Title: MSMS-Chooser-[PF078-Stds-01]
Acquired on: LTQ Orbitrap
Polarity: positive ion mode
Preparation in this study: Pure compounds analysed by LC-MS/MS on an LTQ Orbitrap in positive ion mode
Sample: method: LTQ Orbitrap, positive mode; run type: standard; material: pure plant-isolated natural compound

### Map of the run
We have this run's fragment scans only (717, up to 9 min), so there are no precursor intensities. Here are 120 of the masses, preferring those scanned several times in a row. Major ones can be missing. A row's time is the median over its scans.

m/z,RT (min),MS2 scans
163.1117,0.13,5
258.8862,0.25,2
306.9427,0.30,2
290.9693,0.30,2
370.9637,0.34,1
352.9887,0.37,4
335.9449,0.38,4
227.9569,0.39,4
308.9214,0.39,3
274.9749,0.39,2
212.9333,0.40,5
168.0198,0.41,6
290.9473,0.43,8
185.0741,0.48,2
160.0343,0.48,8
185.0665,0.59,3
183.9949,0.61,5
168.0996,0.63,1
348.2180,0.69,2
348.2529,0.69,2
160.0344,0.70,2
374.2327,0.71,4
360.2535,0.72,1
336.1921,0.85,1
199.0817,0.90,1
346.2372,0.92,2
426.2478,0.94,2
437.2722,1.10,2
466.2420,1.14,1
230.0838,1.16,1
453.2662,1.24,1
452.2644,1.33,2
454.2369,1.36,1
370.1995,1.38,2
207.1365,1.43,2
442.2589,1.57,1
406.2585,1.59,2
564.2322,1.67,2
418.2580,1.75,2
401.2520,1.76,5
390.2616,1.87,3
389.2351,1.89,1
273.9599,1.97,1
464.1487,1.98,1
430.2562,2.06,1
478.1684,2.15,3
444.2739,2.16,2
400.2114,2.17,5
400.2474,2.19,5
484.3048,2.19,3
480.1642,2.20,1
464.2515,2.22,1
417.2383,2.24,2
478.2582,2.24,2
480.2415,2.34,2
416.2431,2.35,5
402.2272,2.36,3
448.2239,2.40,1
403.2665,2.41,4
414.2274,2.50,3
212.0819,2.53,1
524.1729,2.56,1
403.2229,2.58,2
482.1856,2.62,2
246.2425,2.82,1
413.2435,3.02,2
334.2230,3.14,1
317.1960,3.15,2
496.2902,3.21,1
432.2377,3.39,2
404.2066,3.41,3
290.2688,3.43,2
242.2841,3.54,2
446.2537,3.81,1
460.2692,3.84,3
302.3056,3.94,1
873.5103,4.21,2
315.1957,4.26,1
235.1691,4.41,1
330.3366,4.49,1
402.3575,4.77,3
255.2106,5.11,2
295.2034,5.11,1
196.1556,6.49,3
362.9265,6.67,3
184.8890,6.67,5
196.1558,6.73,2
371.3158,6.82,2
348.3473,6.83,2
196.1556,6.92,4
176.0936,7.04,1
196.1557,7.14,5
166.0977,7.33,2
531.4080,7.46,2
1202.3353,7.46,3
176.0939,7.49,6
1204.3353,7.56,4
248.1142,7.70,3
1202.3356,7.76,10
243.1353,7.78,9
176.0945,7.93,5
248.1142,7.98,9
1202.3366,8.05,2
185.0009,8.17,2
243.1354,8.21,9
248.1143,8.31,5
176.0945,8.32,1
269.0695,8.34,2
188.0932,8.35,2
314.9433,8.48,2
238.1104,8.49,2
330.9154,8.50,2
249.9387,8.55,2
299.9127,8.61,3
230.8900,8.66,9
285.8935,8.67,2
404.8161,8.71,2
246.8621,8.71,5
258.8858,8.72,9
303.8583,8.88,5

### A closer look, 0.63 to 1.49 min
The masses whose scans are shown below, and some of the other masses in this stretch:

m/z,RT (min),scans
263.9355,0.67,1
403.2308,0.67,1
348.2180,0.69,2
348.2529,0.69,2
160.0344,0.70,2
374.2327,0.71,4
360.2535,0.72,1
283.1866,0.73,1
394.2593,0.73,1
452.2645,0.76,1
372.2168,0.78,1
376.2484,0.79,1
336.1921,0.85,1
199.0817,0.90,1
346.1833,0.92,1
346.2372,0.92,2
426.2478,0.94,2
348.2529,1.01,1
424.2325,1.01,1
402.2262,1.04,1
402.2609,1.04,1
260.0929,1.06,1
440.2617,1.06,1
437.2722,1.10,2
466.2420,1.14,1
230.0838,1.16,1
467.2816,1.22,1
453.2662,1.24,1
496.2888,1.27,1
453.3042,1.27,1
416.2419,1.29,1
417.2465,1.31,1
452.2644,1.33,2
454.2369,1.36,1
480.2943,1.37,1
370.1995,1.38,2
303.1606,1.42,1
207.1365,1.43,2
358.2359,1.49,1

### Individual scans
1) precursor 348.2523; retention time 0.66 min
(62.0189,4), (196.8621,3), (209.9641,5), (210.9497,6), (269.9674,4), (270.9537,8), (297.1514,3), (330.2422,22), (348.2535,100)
Ion formula probably C21H34NO3+.

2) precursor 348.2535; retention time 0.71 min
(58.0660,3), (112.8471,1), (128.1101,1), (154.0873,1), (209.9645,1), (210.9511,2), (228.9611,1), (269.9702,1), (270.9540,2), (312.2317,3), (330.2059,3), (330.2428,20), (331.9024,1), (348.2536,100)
Composition C21H34NO3+; not identified further. Estimated probability 0.99.
Assigned peaks:
- 348.2536 C21H34NO3+ (precursor)
- 330.2428 C21H32NO2+ (loss of H2O)
- 312.2317 C21H30NO+ (loss of 2 H2O)
- 154.0873 C8H12NO2+ (loss of C13H22O)
- 58.0660 C3H8N+

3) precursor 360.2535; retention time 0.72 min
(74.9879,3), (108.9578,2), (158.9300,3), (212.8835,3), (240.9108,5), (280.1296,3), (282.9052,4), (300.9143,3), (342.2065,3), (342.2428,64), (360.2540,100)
[M+H]+ of C22H33NO3; best candidate, uncertain: Napelline, C=C1C2CC3(C1O)C1CC4C5(C)CCC(O)C4(C1N(CC)C5)C3CC2O. Estimated probability 0.51.
Possible structures for C22H33NO3 [M+H]+ (probability):
- Napelline, C=C1C2CC3(C1O)C1CC4C5(C)CCC(O)C4(C1N(CC)C5)C3CC2O (0.51)
- none of these (0.49)
Assigned peaks:
- 360.2540 C22H34NO3+ (precursor)
- 342.2428 C22H32NO2+ (loss of H2O)

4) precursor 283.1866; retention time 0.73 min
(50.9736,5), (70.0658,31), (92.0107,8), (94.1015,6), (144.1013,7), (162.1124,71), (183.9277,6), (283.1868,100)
Likely Bis-tris propane, OCC(CO)(CO)NCCCNC(CO)(CO)CO (C11H26N2O6, [M+H]+). Estimated probability 0.71. Likely class: Organonitrogen compounds.
Possible structures for C11H26N2O6 [M+H]+ (probability):
- Bis-tris propane, OCC(CO)(CO)NCCCNC(CO)(CO)CO (0.71)
- none of these (0.29)
Assigned peaks:
- 283.1868 C11H27N2O6+ (precursor)
- 162.1124 C7H16NO3+ (*CCCNC(CO)(CO)CO)
- 144.1013 C7H14NO2+
- 70.0658 C4H8N+

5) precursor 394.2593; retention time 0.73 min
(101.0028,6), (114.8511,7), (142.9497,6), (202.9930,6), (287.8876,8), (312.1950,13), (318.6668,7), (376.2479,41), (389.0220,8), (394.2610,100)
Ion formula probably C22H36NO5+. Estimated probability 0.80.
Possible structures for C22H35NO5 [M+H]+ (probability):
- CCN1CC2(C)CCC(O)C34C1C(C(O)C23)C12CC(CCC14)C(O)(CO)C2O (0.22)
- none of these (0.78)
Assigned peaks:
- 394.2610 C22H36NO5+ (precursor)
- 376.2479 C22H34NO4+ (loss of H2O)
- 312.1950 C20H26NO2+

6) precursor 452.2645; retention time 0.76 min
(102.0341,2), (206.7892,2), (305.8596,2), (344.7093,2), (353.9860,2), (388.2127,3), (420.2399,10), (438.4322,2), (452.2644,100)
Mass differences fit CH4O to 420.2399. Small ions: 102.0341 C7H4N+. Formula candidates: C24H38NO7+, score 0.17. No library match.

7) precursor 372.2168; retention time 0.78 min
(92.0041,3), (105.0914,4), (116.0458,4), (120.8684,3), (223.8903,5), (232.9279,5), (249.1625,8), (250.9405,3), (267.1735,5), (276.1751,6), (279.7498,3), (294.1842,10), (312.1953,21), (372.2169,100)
Ion formula probably C22H30NO4+. Estimated probability 0.70.
Assigned peaks:
- 372.2169 C22H30NO4+ (precursor)
- 312.1953 C20H26NO2+ (loss of C2H4O2)
- 294.1842 C20H24NO+ (loss of C2H6O3)
- 276.1751 C20H22N+
- 267.1735 C19H23O+ (loss of C3H7NO3)
- 249.1625 C19H21+ (loss of C3H9NO4)
- 105.0914 C5H13O2+

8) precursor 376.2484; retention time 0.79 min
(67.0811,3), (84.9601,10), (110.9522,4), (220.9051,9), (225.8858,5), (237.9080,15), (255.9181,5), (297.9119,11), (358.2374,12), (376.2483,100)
C22H34NO4+; most likely C22H33NO4 as [M+H]+. No structure assigned.

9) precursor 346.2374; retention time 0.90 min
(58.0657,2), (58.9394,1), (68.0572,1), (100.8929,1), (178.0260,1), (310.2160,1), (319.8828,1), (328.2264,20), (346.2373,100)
Composition C21H32NO3+; not identified further. Estimated probability 0.94.
Possible structures (probability):
- C=C1C2CC3(C1O)C1CC4C5CCC(O)C4(C1N(CC)C5)C3CC2O as [M+H]+ (0.25)
- C=C1C2CCC3(C1O)C1CC4C5(C)CCC(O)C4(C1N(C)C5)C3C2O as [M+H]+ (0.23)
- CCN1CC2(C)CCC(O)C34C5CC6C(O)CC(O)(C(CC23)C14)C5C6O as [M+H-H2O]+ (0.03)
- none of these (0.49)
Assigned peaks:
- 346.2373 C21H32NO3+ (precursor)
- 328.2264 C21H30NO2+ (loss of H2O)
- 310.2160 C21H28NO+ (loss of 2 H2O)
- 58.0657 C3H8N+

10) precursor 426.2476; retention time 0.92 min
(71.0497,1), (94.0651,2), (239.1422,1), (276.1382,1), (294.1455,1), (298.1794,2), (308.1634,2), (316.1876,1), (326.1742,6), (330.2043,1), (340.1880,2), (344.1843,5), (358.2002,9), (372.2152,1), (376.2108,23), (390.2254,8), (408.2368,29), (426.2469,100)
C22H36NO7+; most likely C22H35NO7 as [M+H]+. No structure assigned. Estimated probability 0.97. Likely class: Prenol lipids.
Assigned peaks:
- 426.2469 C22H36NO7+ (precursor)
- 408.2368 C22H34NO6+ (loss of H2O)
- 390.2254 C22H32NO5+ (loss of 2 H2O)
- 376.2108 C21H30NO5+
- 358.2002 C21H28NO4+
- 344.1843 C20H26NO4+
- 326.1742 C20H24NO3+
- 308.1634 C20H22NO2+
- 298.1794 C19H24NO2+
- 94.0651 C6H8N+

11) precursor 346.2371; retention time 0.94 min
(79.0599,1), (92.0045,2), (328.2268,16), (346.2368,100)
Ion formula probably C21H32NO3+. Estimated probability 0.90.
Possible structures for C21H31NO3 [M+H]+ (probability):
- C=C1C2CCC3(C1O)C1CC4C5(C)CCC(O)C4(C1N(C)C5)C3C2O (0.18)
- CC12CCC3C(CC4(O)C5CCN4CCC35C)C1CC1OC(=O)CC12 (0.11)
- C=C1C2CC3(C1O)C1CC4C5CCC(O)C4(C1N(CC)C5)C3CC2O (0.09)
- none of these (0.62)
Assigned peaks:
- 346.2368 C21H32NO3+ (precursor)
- 328.2268 C21H30NO2+ (loss of H2O)

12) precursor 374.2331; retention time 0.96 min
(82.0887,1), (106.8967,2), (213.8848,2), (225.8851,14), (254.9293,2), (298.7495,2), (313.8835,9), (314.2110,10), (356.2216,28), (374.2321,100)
Ion formula probably C22H32NO4+. Estimated probability 0.80.
Possible structures for C22H31NO4 [M+H]+ (probability):
- CC1CN2CC3CCC4=C5C(CC4)C(C(=O)O)CC54C2C1CC(O)C34CO (0.10)
- C=CCC1C2CCCCN3C(C4CC(C)C(=O)O4)CC(C4CC(=O)OC14)C23 (0.04)
- none of these (0.86)
Assigned peaks:
- 374.2321 C22H32NO4+ (precursor)
- 356.2216 C22H30NO3+ (loss of H2O)
- 314.2110 C20H28NO2+ (loss of C2H4O2)

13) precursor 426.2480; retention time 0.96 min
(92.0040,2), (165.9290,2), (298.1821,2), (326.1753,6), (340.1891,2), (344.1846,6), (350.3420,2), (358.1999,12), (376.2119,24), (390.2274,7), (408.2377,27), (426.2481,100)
C22H36NO7+; most likely C22H35NO7 as [M+H]+. No structure assigned. Estimated probability 0.98. Likely class: Prenol lipids.
Assigned peaks:
- 426.2481 C22H36NO7+ (precursor)
- 408.2377 C22H34NO6+ (loss of H2O)
- 390.2274 C22H32NO5+ (loss of 2 H2O)
- 376.2119 C21H30NO5+
- 358.1999 C21H28NO4+
- 344.1846 C20H26NO4+
- 340.1891 C21H26NO3+
- 326.1753 C20H24NO3+

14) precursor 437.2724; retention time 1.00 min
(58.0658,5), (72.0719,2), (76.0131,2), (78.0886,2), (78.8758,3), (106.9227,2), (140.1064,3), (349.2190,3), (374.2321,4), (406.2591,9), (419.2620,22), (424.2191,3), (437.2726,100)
Mass differences fit H2O to 419.2620. Small ions: 58.0658 C3H8N+. No formula scored well. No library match.

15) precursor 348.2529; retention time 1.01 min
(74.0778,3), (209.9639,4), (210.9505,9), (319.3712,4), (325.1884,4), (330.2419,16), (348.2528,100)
Ion formula probably C21H34NO3+.

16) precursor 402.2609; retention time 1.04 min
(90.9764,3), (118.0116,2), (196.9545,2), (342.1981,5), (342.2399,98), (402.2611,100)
Ion formula probably C22H37NNaO4+. Estimated probability 0.87.
Assigned peaks:
- 402.2611 C22H37NNaO4+ (precursor)
- 342.2399 C20H33NNaO2+ (loss of C2H4O2)

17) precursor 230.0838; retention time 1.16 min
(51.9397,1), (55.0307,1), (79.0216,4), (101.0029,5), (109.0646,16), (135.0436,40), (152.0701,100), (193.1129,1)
Formula candidates: C10H16NO3S+, score 0.77. Top candidate: [M+H]+ of C10H15NO3S. If C10H16NO3S+: assigned ions: 152.0701 C8H10NO2+, 135.0436 C8H7O2+, 109.0646 C7H9O+, 79.0216 C2H7OS+. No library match.

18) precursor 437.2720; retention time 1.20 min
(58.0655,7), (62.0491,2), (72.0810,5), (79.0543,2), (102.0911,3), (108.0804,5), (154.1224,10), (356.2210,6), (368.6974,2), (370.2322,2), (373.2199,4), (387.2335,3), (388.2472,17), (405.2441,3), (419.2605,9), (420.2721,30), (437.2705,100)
Mass differences fit H2O to 419.2605, CH4O to 405.2441. Small ions: 108.0804 C7H10N+, 79.0543 C6H7+, 72.0810 C4H10N+, 58.0655 C3H8N+. No formula scored well. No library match.

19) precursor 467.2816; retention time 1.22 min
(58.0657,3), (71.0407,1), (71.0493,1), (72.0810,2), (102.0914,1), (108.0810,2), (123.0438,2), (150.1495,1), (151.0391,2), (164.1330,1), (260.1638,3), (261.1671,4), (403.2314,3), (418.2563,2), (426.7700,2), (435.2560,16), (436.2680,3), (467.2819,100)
Mass differences fit CH4O to 435.2560. Small ions: 108.0810 C7H10N+, 72.0810 C4H10N+, 58.0657 C3H8N+. No formula scored well. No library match.

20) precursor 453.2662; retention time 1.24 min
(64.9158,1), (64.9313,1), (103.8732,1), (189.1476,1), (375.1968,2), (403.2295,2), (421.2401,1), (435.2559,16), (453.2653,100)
Mass differences fit H2O to 435.2559. Formula candidates: C25H41O5S+, score 0.70. If C25H41O5S+: assigned product ions: 435.2559 C25H39O4S+, 421.2401 C24H37O4S+, 403.2295 C24H35O3S+, 375.1968 C22H31O3S+, 189.1476 C10H21O3+. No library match.

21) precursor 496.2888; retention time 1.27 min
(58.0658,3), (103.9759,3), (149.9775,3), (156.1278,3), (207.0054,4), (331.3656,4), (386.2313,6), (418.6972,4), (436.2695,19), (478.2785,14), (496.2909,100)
Mass differences fit H2O to 478.2785, C2H4O2 to 436.2695. Small ions: 58.0658 C3H8N+. No formula scored well. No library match.

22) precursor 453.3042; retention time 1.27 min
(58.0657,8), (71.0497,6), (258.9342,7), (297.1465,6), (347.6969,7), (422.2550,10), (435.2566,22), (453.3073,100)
Small ions: 71.0497 C4H7O+, 58.0657 C3H8N+. No formula scored well. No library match.

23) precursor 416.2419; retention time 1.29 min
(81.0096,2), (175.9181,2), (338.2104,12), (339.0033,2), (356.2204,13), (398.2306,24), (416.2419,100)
C24H34NO5+; most likely C24H33NO5 as [M+H]+. No structure assigned. Estimated probability 0.96. Likely class: Prenol lipids.
Assigned peaks:
- 416.2419 C24H34NO5+ (precursor)
- 398.2306 C24H32NO4+ (loss of H2O)
- 356.2204 C22H30NO3+ (loss of C2H4O2)
- 338.2104 C22H28NO2+ (loss of C2H6O3)

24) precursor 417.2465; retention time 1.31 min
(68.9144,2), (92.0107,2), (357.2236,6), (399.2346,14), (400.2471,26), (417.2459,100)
Composition C24H34NO5+; not identified further. What was isolated is the M+1 isotope of that ion.

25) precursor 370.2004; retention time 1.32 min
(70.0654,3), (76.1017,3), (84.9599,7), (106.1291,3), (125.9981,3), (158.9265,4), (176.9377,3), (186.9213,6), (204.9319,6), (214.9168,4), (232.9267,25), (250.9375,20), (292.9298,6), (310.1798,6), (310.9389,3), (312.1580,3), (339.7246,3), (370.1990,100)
Mass differences fit C2H4O2 to 310.1798. Small ions: 70.0654 C4H8N+. No formula scored well. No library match.

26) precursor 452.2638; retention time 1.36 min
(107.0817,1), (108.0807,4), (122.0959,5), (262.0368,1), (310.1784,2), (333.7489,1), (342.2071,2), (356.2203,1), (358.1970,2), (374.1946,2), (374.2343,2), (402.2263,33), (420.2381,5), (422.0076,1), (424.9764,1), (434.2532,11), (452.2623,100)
C24H38NO7+; most likely C24H37NO7 as [M+H]+. No structure assigned. Estimated probability 0.95. Likely class: Prenol lipids.
Possible structures for C24H37NO7 [M+H]+ (probability):
- CCN1CC2(C)CCC(OC)C34C2C(O)C2(OCOC25CC(OC)C2CC3(O)C5C2O)C14 (0.13)
- CCN1CC2(COC)CCC(O)C34C2CC2(OCOC25CC(O)C2CC3(O)C5C2OC)C14 (0.09)
- CCN1CC2(C)CCC(O)C34C2C(O)C2(OCOC25CC(OC)C2CC3(O)C5C2OC)C14 (in silico) (0.08)
- COCC12CCC(OC)C34C5CC6C(OC)CC7(OCOC7(C(O)C13)C4NC2)C5C6OC (0.04)
- CCN1CC2(C)CCC(O)C34C2C(OC)C2(OCOC25CC(OC)C2CC3(O)C5C2O)C14 (in silico) (0.03)
- none of these (0.63)
Assigned peaks:
- 452.2623 C24H38NO7+ (precursor)
- 434.2532 C24H36NO6+ (loss of H2O)
- 420.2381 C23H34NO6+ (loss of CH4O)
- 402.2263 C23H32NO5+
- 374.2343 C22H32NO4+ (loss of C2H6O3)
- 374.1946 C21H28NO5+
- 356.2203 C22H30NO3+
- 342.2071 C21H28NO3+
- 122.0959 C8H12N+
- 108.0807 C7H10N+

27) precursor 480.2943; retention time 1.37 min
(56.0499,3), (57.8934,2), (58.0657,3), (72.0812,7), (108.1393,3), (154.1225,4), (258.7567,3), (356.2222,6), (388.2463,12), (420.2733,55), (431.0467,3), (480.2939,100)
Ion formula probably C26H42NO7+. Estimated probability 0.59.
Possible structures for C26H41NO7 [M+H]+ (probability):
- CCN1CC2(COC)CCC(O)C34C5CC6C(OC)CC(OC(C)=O)(C5C6O)C(C(OC)C23)C14 (0.16)
- CCN1CC2(OC(C)=O)CCC(OC)C34C5CC6C(OC)CC(O)(C5C6OC)C(C(OC)C23)C14 (0.04)
- CCN1CC2(COC)CCC(OC)C34C5CC6C(OC)CC(O)(C(CC23)C14)C5C6(O)OC(C)=O (0.03)
- none of these (0.77)
Assigned peaks:
- 480.2939 C26H42NO7+ (precursor)
- 420.2733 C24H38NO5+ (loss of C2H4O2)
- 388.2463 C23H34NO4+ (loss of C3H8O3)
- 154.1225 C9H16NO+
- 72.0812 C4H10N+
- 58.0657 C3H8N+
- 56.0499 C3H6N+

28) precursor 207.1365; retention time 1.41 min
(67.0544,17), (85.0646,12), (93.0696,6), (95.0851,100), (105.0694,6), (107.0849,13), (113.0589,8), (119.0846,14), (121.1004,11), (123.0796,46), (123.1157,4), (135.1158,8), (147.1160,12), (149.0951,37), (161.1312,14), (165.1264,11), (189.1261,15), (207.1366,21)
Composition C13H19O2+; not identified further. Estimated probability 1.00.
Assigned peaks:
- 207.1366 C13H19O2+ (precursor)
- 189.1261 C13H17O+ (loss of H2O)
- 165.1264 C11H17O+ (loss of C2H2O)
- 149.0951 C10H13O+ (loss of C3H6O)
- 147.1160 C11H15+ (loss of C2H4O2)
- 135.1158 C10H15+ (loss of C3H4O2)
- 123.1157 C9H15+ (loss of C4H4O2)
- 123.0796 C8H11O+ (loss of C5H8O)
- 121.1004 C9H13+ (loss of C4H6O2)
- 119.0846 C9H11+ (loss of C4H8O2)
- 113.0589 C6H9O2+ (loss of C7H10)
- 107.0849 C8H11+ (loss of C5H8O2)
- 105.0694 C8H9+ (loss of C5H10O2)
- 95.0851 C7H11+ (loss of C6H8O2)
- 93.0696 C7H9+ (loss of C6H10O2)
- 85.0646 C5H9O+ (loss of C8H10O)
- 67.0544 C5H7+ (loss of C8H12O2)

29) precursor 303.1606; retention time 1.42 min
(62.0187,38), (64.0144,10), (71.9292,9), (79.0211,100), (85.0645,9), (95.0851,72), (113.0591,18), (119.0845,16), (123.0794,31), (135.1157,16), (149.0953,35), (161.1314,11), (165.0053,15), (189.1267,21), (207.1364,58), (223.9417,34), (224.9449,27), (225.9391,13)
Small ions: 95.0851 C7H11+. No formula scored well. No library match.

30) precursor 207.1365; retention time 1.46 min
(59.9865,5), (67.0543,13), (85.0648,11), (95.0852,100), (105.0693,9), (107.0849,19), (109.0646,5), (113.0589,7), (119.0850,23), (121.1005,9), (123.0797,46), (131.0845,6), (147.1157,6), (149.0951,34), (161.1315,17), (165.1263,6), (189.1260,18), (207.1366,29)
Composition C13H19O2+; not identified further. Estimated probability 1.00.
Possible structures for C13H18O2 [M+H]+ (probability):
- 4-Oxo-b-ionone, CC(=O)C=CC1=C(C)C(=O)CCC1(C)C (0.08)
- 3,5,5-trimethyl-4-[(E)-3-oxobut-1-enyl]cyclohex-2-en-1-one, CC(=O)C=CC1C(C)=CC(=O)CC1(C)C (0.05)
- none of these (0.87)
Assigned peaks:
- 207.1366 C13H19O2+ (precursor)
- 165.1263 C11H17O+ (loss of C2H2O)
- 161.1315 C12H17+ (loss of CH2O2)
- 149.0951 C10H13O+ (loss of C3H6O)
- 147.1157 C11H15+ (loss of C2H4O2)
- 131.0845 C10H11+ (loss of C3H8O2)
- 123.0797 C8H11O+ (loss of C5H8O)
- 121.1005 C9H13+ (loss of C4H6O2)
- 119.0850 C9H11+ (loss of C4H8O2)
- 113.0589 C6H9O2+ (loss of C7H10)
- 109.0646 C7H9O+ (loss of C6H10O)
- 107.0849 C8H11+ (loss of C5H8O2)
- 105.0693 C8H9+ (loss of C5H10O2)
- 95.0852 C7H11+ (loss of C6H8O2)
- 85.0648 C5H9O+ (loss of C8H10O)
- 67.0543 C5H7+ (loss of C8H12O2)

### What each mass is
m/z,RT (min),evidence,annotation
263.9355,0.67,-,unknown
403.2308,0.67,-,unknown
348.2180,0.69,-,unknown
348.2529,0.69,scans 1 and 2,tentatively C21H34NO3+
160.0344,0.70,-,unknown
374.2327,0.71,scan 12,tentatively C22H32NO4+
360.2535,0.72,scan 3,"tentatively Napelline, C22H33NO3 [M+H]+"
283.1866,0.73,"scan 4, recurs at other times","likely Bis-tris propane, C11H26N2O6 [M+H]+, usually a lab contaminant (perhaps background, or a peak's tail)"
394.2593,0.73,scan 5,tentatively C22H36NO5+
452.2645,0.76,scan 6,unknown
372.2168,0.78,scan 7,tentatively C22H30NO4+
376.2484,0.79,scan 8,probably C22H33NO4 [M+H]+
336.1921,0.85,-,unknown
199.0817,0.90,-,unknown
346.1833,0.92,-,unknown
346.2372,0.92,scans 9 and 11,C21H32NO3+
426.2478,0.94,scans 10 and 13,probably C22H35NO7 [M+H]+
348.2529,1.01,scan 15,tentatively C21H34NO3+
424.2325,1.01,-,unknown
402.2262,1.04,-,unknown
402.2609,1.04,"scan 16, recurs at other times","tentatively C22H37NNaO4+ (perhaps background, or a peak's tail)"
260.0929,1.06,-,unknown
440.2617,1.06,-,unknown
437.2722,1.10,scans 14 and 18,unknown
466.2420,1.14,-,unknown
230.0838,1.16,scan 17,unknown
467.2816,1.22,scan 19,unknown
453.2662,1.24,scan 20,unknown
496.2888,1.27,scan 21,unknown
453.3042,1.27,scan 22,unknown
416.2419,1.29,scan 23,probably C24H33NO5 [M+H]+
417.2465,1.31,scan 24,perhaps an isotope peak of C24H34NO5+
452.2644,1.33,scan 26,probably C24H37NO7 [M+H]+
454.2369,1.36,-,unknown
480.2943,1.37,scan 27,tentatively C26H42NO7+
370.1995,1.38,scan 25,unknown
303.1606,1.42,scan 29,unknown
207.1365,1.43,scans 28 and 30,C13H19O2+
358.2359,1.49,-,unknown